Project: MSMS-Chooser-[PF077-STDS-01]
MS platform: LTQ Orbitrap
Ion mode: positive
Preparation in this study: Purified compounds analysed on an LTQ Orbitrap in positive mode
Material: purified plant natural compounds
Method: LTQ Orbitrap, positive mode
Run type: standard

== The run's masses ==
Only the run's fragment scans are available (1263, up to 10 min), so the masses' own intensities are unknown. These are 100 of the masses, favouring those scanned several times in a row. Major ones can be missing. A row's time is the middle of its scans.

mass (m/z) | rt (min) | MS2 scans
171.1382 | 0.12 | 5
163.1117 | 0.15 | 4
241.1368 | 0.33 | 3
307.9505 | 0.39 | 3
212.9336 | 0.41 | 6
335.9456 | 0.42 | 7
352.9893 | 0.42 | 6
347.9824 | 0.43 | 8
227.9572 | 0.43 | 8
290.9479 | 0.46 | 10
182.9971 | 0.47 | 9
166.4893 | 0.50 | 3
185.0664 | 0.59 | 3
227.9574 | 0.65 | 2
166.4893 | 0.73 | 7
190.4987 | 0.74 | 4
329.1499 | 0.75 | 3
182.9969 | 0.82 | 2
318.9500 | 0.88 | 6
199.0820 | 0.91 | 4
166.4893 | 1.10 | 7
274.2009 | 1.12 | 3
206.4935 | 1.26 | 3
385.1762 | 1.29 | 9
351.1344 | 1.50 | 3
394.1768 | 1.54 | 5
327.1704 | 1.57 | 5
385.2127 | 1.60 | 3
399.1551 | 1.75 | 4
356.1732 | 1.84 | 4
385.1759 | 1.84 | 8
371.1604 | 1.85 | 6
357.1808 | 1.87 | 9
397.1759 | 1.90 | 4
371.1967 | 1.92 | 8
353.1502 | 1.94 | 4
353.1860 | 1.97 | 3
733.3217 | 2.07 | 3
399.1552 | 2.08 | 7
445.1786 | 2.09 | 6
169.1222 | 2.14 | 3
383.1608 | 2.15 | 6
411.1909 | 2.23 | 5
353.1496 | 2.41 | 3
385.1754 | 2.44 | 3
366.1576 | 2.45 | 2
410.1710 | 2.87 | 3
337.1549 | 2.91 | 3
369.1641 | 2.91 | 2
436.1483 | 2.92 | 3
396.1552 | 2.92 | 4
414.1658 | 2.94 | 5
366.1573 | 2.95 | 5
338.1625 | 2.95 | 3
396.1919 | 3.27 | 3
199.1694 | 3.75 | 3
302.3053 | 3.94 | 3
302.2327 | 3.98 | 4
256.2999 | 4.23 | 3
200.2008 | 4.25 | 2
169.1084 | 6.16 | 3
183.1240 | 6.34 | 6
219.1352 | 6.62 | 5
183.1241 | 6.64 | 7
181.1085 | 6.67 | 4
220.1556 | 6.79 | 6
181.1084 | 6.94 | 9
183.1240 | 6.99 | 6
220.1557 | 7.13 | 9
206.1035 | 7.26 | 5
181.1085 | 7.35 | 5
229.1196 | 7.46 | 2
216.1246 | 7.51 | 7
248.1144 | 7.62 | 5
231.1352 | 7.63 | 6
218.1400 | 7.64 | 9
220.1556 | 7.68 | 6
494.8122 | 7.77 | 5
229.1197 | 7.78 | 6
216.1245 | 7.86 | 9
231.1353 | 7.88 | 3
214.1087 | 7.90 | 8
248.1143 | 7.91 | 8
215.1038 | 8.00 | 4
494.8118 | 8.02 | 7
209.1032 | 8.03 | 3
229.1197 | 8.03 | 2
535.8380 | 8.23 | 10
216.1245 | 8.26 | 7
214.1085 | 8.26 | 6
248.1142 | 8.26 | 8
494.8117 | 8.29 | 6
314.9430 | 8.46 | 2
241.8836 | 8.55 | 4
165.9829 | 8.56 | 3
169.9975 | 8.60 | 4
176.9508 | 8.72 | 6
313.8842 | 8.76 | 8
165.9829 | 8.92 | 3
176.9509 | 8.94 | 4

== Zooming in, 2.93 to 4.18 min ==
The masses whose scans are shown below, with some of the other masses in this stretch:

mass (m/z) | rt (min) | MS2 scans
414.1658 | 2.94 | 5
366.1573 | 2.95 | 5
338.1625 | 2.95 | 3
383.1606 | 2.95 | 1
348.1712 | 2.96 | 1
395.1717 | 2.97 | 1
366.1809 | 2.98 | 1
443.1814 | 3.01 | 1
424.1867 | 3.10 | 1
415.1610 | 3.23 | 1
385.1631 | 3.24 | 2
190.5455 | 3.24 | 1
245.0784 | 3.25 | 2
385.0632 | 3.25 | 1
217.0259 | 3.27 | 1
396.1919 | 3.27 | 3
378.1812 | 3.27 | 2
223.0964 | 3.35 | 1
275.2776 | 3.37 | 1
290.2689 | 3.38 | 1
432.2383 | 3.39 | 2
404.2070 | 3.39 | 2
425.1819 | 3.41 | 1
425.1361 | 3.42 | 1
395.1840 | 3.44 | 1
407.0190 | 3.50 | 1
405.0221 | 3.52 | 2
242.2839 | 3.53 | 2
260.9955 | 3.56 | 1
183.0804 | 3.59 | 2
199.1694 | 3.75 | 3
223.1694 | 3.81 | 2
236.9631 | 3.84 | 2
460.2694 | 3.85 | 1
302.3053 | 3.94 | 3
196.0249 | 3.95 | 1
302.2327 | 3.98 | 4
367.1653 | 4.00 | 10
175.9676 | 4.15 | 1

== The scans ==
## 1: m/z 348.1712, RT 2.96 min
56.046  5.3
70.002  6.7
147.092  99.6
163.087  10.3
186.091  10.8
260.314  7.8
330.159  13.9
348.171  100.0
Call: Tentative composition C21H22N3O2+. Confidence 0.65.
Annotated peaks:
  348.171 C21H22N3O2+ (precursor)
  330.159 C21H20N3O+ (H2O lost)
  186.091 C12H12NO+ (C9H10N2O lost)
  163.087 C9H11N2O+ (C12H11NO lost)
  147.092 C9H11N2+

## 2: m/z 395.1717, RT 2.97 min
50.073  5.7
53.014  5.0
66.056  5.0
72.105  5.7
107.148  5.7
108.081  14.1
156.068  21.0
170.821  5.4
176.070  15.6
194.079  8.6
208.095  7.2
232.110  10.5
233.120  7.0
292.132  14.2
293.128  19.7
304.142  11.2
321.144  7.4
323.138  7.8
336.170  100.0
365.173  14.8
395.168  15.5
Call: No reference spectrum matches. Ranked ion formulas (unconfirmed): C21H23N4O4+, score 0.29. By mass alone: 108.081 C7H10N+, 53.014 C2HN2+.

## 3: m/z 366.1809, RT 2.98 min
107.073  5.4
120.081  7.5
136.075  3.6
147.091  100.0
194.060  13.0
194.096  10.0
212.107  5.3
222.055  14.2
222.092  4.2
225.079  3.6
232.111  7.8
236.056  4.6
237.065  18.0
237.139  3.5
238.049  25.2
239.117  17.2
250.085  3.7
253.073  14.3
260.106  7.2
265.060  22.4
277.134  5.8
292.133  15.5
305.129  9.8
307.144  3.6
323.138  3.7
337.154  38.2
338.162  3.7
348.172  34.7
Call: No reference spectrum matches. Ranked ion formulas (unconfirmed): C21H24N3O3+, score 0.84. The first would be C21H23N3O3 as [M+H]+. Assuming C21H24N3O3+: fragments: 348.172 C21H22N3O2+, 337.154 C20H21N2O3+, 305.129 C19H17N2O2+, 292.133 C19H18NO2+, 277.134 C18H17N2O+, 265.060 C15H9N2O3+, 260.106 C18H14NO+, 239.117 C15H15N2O+, 238.049 C14H8NO3+, 237.065 C14H9N2O2+, 232.111 C17H14N+, 222.092 C15H12NO+, 222.055 C14H8NO2+, 212.107 C14H14NO+, 194.096 C14H12N+, 194.060 C13H8NO+, 147.091 C9H11N2+, 120.081 C8H10N+. Mass differences fit H2O to 348.172.

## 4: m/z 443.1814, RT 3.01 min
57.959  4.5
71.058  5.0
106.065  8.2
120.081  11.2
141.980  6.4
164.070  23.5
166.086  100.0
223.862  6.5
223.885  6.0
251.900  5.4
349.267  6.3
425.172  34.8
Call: Tentative composition C23H27N2O7+. Confidence 0.55.
Annotated peaks:
  425.172 C23H25N2O6+ (H2O lost)
  166.086 C9H12NO2+
  164.070 C9H10NO2+
  120.081 C8H10N+
  106.065 C7H8N+
Chance of each structure for C23H26N2O7 [M+H]+:
  COc1ccc(C2=NN(C(=O)CCC(=O)O)C(c3ccc(OC)c(OC)c3)C2)cc1OC: 0.42
  something else: 0.58

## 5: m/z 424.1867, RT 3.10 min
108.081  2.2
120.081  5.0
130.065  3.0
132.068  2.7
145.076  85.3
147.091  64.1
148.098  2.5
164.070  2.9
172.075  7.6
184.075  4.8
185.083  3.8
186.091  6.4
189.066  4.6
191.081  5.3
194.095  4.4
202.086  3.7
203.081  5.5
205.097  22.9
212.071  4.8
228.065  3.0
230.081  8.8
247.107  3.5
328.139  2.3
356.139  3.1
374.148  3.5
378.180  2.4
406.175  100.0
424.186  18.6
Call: C23H26N3O5+; most likely C23H25N3O5 as [M+H]+. No structure assigned. Confidence 0.90.
Annotated peaks:
  424.186 C23H26N3O5+ (precursor)
  406.175 C23H24N3O4+ (H2O lost)
  230.081 C13H12NO3+ (C10H14N2O2 lost)
  212.071 C13H10NO2+
  205.097 C11H13N2O2+
  203.081 C11H11N2O2+
  194.095 C14H12N+
  191.081 C10H11N2O2+
  189.066 C10H9N2O2+
  186.091 C12H12NO+
  184.075 C12H10NO+
  172.075 C11H10NO+
  147.091 C9H11N2+
  145.076 C9H9N2+
  120.081 C8H10N+

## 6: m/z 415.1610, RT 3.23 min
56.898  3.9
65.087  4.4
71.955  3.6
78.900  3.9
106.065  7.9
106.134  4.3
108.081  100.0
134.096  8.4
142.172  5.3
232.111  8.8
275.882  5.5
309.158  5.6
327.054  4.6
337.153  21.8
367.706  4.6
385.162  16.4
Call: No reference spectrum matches. Ranked ion formulas (unconfirmed): C20H23N4O6+, score 0.17. By mass alone: 134.096 C9H12N+, 108.081 C7H10N+, 106.065 C7H8N+.

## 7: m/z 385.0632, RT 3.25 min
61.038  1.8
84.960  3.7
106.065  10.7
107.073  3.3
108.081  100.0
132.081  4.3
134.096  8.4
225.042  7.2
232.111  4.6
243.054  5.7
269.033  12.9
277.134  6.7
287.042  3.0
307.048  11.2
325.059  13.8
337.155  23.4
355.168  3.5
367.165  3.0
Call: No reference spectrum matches. Formula: undetermined. By mass alone: 134.096 C9H12N+, 108.081 C7H10N+, 106.065 C7H8N+.

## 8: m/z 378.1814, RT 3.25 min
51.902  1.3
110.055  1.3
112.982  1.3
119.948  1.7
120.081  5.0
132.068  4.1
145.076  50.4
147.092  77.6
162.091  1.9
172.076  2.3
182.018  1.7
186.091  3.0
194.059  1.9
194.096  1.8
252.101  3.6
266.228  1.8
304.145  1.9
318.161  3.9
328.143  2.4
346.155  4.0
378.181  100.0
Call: Tentative composition C22H24N3O3+. Confidence 0.89.
Annotated peaks:
  378.181 C22H24N3O3+ (precursor)
  346.155 C21H20N3O2+ (CH4O lost)
  318.161 C20H20N3O+ (C2H4O2 lost)
  252.101 C16H14NO2+ (C6H10N2O lost)
  147.092 C9H11N2+
  145.076 C9H9N2+
  120.081 C8H10N+

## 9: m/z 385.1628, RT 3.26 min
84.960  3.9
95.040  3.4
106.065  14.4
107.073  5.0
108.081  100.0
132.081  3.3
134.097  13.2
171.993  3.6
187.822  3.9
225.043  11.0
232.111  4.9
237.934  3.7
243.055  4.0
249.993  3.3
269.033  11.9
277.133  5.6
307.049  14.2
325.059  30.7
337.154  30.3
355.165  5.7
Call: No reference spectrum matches. Formula: undetermined. By mass alone: 134.097 C9H12N+, 108.081 C7H10N+, 106.065 C7H8N+.

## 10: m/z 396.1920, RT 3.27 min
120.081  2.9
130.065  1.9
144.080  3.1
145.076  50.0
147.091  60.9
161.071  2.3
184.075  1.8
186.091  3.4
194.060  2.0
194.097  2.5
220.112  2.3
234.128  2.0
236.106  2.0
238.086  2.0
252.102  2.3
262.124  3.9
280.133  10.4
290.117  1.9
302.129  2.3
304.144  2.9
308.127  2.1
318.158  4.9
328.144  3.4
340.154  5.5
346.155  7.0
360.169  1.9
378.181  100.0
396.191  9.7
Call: C22H26N3O4+; most likely C22H25N3O4 as [M+H]+. No structure assigned. Confidence 0.90.
Annotated peaks:
  396.191 C22H26N3O4+ (precursor)
  378.181 C22H24N3O3+ (H2O lost)
  346.155 C21H20N3O2+
  340.154 C20H22NO4+ (C2H4N2 lost)
  318.158 C20H20N3O+ (C2H6O3 lost)
  280.133 C18H18NO2+ (C4H8N2O2 lost)
  147.091 C9H11N2+
  145.076 C9H9N2+

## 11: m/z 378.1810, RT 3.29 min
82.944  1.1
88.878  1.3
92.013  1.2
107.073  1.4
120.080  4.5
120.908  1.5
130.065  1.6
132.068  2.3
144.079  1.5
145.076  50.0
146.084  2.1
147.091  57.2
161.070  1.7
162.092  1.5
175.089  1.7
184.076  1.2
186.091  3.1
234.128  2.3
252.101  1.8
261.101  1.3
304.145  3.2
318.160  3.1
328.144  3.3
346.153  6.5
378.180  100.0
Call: Elutes with scan 10, and the two masses fit one molecule, C22H25N3O4, as [M+H]+ there and [M+H-H2O]+ here. The ion is then C22H24N3O3+.
Annotated peaks:
  378.180 C22H24N3O3+ (precursor)
  346.153 C21H20N3O2+ (CH4O lost)
  328.144 C21H18N3O+
  318.160 C20H20N3O+ (C2H4O2 lost)
  304.145 C19H18N3O+ (C3H6O2 lost)
  234.128 C17H16N+ (C5H8N2O3 lost)
  186.091 C12H12NO+ (C10H12N2O2 lost)
  147.091 C9H11N2+
  145.076 C9H9N2+
  120.080 C8H10N+

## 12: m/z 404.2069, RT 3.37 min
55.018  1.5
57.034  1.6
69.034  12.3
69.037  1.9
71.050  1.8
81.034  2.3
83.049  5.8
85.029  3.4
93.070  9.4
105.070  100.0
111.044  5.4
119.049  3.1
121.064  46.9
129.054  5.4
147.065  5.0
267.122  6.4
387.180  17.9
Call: C22H30NO6+; most likely C22H26O6 as [M+NH4]+. No structure assigned. Confidence 0.97.
Annotated peaks:
  387.180 C22H27O6+ (NH3 lost)
  267.122 C14H19O5+ (C8H11NO lost)
  147.065 C6H11O4+
  129.054 C6H9O3+
  121.064 C8H9O+
  111.044 C6H7O2+
  105.070 C8H9+
  93.070 C7H9+
  83.049 C5H7O+
  69.034 C4H5O+
Chance of each structure for C22H26O6 [M+NH4]+:
  Cc1ccc(C2OC3COC(c4ccc(C)cc4)OC3C(C(O)CO)O2)cc1: 0.47
  Cc1ccc(C2OCC(C(O)C(O)C3COC(c4ccc(C)cc4)O3)O2)cc1: 0.09
  Cc1ccccc1C1OC2COC(c3ccccc3C)OC2C(C(O)CO)O1: 0.04
  Cc1ccc(C2OCC(C3OC(c4ccc(C)cc4)OC3C(O)CO)O2)cc1: 0.03
  something else: 0.37

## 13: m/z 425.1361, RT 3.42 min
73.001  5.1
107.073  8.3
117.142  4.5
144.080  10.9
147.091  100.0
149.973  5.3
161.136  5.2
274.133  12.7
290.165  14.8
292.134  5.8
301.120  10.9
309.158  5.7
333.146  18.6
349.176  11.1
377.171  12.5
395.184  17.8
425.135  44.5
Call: Comes out with scan 12, and together they fit one molecule, C22H26O6, as [M+NH4]+ there and [M+K]+ here. That would make the ion C22H26KO6+.

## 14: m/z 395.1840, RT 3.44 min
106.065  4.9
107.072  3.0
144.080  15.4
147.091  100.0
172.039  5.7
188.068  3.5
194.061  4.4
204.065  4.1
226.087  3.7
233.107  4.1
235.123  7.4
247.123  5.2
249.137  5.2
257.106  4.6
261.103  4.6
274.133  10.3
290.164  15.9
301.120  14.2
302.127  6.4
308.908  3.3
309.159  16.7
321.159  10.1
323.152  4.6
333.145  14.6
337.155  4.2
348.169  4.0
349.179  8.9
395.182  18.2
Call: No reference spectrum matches. Ranked ion formulas (unconfirmed): C19H27N2O7+, score 0.24.

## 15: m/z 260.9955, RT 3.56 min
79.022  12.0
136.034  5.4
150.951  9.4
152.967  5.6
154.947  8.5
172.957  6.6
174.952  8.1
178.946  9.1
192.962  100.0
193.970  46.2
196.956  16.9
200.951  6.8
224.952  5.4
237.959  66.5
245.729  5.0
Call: Reads as inorganic or metal-containing ion. Confidence 0.80.

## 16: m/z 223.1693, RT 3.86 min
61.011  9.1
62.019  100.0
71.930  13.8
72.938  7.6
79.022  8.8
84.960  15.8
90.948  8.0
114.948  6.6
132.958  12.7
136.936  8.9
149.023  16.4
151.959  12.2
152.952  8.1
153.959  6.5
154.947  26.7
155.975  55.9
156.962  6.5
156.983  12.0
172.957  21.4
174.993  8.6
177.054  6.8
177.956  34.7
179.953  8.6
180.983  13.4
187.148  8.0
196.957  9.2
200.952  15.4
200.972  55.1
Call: Tentative composition C14H23O2+. This spectrum alone may not be enough to confirm it. Much of the strong signal is not assigned to this ion.

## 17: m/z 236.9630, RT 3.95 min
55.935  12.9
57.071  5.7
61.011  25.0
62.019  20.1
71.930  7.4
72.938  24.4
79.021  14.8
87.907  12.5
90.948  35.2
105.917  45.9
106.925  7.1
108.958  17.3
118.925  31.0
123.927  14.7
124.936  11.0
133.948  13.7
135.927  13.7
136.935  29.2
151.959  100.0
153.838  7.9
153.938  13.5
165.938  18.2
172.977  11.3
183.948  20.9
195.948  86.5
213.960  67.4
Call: Reads as inorganic or metal-containing ion. Confidence 0.80.

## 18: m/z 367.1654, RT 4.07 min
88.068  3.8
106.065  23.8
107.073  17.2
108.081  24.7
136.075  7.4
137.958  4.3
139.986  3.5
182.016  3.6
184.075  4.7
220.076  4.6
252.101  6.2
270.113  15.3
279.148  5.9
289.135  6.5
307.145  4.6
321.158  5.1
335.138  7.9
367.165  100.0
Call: C21H23N2O4+; most likely C21H22N2O4 as [M+H]+. No structure assigned. Confidence 0.97.
Annotated peaks:
  367.165 C21H23N2O4+ (precursor)
  335.138 C20H19N2O3+ (CH4O lost)
  321.158 C20H21N2O2+ (CH2O2 lost)
  307.145 C19H19N2O2+ (C2H4O2 lost)
  289.135 C19H17N2O+ (C2H6O3 lost)
  279.148 C18H19N2O+ (C3H4O3 lost)
  270.113 C16H16NO3+ (C5H7NO lost)
  252.101 C16H14NO2+ (C5H9NO2 lost)
  220.076 C15H10NO+ (C6H13NO3 lost)
  184.075 C12H10NO+ (C9H13NO3 lost)
  136.075 C8H10NO+
  108.081 C7H10N+
  106.065 C7H8N+
Chance of each structure for C21H22N2O4 [M+H]+:
  picralinal, CC=C1CN2C3CC45c6ccccc6NC4(O3)C2CC1C5(C=O)C(=O)OC: 0.11
  something else: 0.89

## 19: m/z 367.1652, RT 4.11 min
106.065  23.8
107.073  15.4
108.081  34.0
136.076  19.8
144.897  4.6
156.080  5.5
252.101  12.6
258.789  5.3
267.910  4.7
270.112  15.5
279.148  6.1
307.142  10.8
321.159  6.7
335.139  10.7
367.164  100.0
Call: C21H23N2O4+; most likely C21H22N2O4 as [M+H]+. No structure assigned. Confidence 0.96.
Annotated peaks:
  367.164 C21H23N2O4+ (precursor)
  335.139 C20H19N2O3+ (CH4O lost)
  321.159 C20H21N2O2+ (CH2O2 lost)
  307.142 C19H19N2O2+ (C2H4O2 lost)
  279.148 C18H19N2O+ (C3H4O3 lost)
  270.112 C16H16NO3+ (C5H7NO lost)
  252.101 C16H14NO2+ (C5H9NO2 lost)
  156.080 C11H10N+
  136.076 C8H10NO+
  108.081 C7H10N+
  106.065 C7H8N+
Chance of each structure for C21H22N2O4 [M+H]+:
  picralinal, CC=C1CN2C3CC45c6ccccc6NC4(O3)C2CC1C5(C=O)C(=O)OC: 0.11
  something else: 0.89

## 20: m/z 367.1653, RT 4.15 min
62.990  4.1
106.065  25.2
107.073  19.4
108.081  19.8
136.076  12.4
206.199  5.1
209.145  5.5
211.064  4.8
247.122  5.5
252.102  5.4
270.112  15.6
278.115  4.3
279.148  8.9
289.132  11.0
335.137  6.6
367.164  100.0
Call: C21H23N2O4+; most likely C21H22N2O4 as [M+H]+. No structure assigned. Confidence 0.95. Class: Corynanthean-type alkaloids.
Annotated peaks:
  367.164 C21H23N2O4+ (precursor)
  335.137 C20H19N2O3+ (CH4O lost)
  289.132 C19H17N2O+ (C2H6O3 lost)
  279.148 C18H19N2O+ (C3H4O3 lost)
  278.115 C18H16NO2+ (C3H7NO2 lost)
  270.112 C16H16NO3+ (C5H7NO lost)
  252.102 C16H14NO2+ (C5H9NO2 lost)
  247.122 C17H15N2+ (C4H8O4 lost)
  136.076 C8H10NO+
  108.081 C7H10N+
  106.065 C7H8N+
Chance of each structure for C21H22N2O4 [M+H]+:
  picralinal, CC=C1CN2C3CC45c6ccccc6NC4(O3)C2CC1C5(C=O)C(=O)OC: 0.11
  something else: 0.89

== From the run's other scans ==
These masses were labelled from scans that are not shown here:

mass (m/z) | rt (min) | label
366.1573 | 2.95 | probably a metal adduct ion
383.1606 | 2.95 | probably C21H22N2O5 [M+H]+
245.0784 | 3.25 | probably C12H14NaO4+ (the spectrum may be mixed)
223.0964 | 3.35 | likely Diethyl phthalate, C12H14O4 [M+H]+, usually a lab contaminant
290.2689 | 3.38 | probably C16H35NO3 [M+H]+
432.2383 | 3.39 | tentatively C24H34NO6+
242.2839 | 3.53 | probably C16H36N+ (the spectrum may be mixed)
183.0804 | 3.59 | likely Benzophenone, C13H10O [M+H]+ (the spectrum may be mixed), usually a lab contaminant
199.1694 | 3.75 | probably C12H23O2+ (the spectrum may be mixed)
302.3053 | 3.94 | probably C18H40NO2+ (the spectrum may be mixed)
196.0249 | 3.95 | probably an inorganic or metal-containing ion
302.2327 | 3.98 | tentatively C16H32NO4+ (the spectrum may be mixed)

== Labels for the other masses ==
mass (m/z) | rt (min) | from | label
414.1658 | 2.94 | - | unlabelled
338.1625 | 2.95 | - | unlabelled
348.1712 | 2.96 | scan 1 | tentatively C21H22N3O2+
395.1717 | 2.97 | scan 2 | unlabelled
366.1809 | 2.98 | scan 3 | unlabelled
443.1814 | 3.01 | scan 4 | tentatively C23H27N2O7+
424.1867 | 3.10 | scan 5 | probably C23H25N3O5 [M+H]+
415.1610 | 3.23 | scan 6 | unlabelled
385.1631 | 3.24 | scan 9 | unlabelled
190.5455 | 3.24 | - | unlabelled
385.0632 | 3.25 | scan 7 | unlabelled
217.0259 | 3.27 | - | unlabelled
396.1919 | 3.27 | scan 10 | probably C22H25N3O4 [M+H]+
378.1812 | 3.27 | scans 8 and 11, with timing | probably [M+H-H2O]+ of the molecule that gives 396.1919 (C22H25N3O4)
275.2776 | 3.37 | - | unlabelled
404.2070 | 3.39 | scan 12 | probably C22H26O6 [M+NH4]+
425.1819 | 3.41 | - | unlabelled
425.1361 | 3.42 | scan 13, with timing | probably [M+K]+ of the molecule that gives 404.2070 (C22H26O6)
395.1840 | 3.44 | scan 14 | unlabelled
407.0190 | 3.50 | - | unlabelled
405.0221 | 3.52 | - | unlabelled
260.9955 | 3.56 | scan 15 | probably an inorganic or metal-containing ion
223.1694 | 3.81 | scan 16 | tentatively C14H23O2+ (the spectrum may be mixed)
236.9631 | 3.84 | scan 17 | probably an inorganic or metal-containing ion
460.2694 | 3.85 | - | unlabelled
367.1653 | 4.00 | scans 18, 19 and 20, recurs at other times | probably C21H22N2O4 [M+H]+ (perhaps background, or a peak's tail)
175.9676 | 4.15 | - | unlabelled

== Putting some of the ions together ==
- At 3.27 min, 2 masses probably come from one molecule, C22H25N3O4: 396.1919 [M+H]+ and 378.1812 [M+H-H2O]+.
- At 3.39 min, 2 masses probably come from one molecule, C22H26O6: 404.2070 [M+NH4]+ and 425.1361 [M+K]+.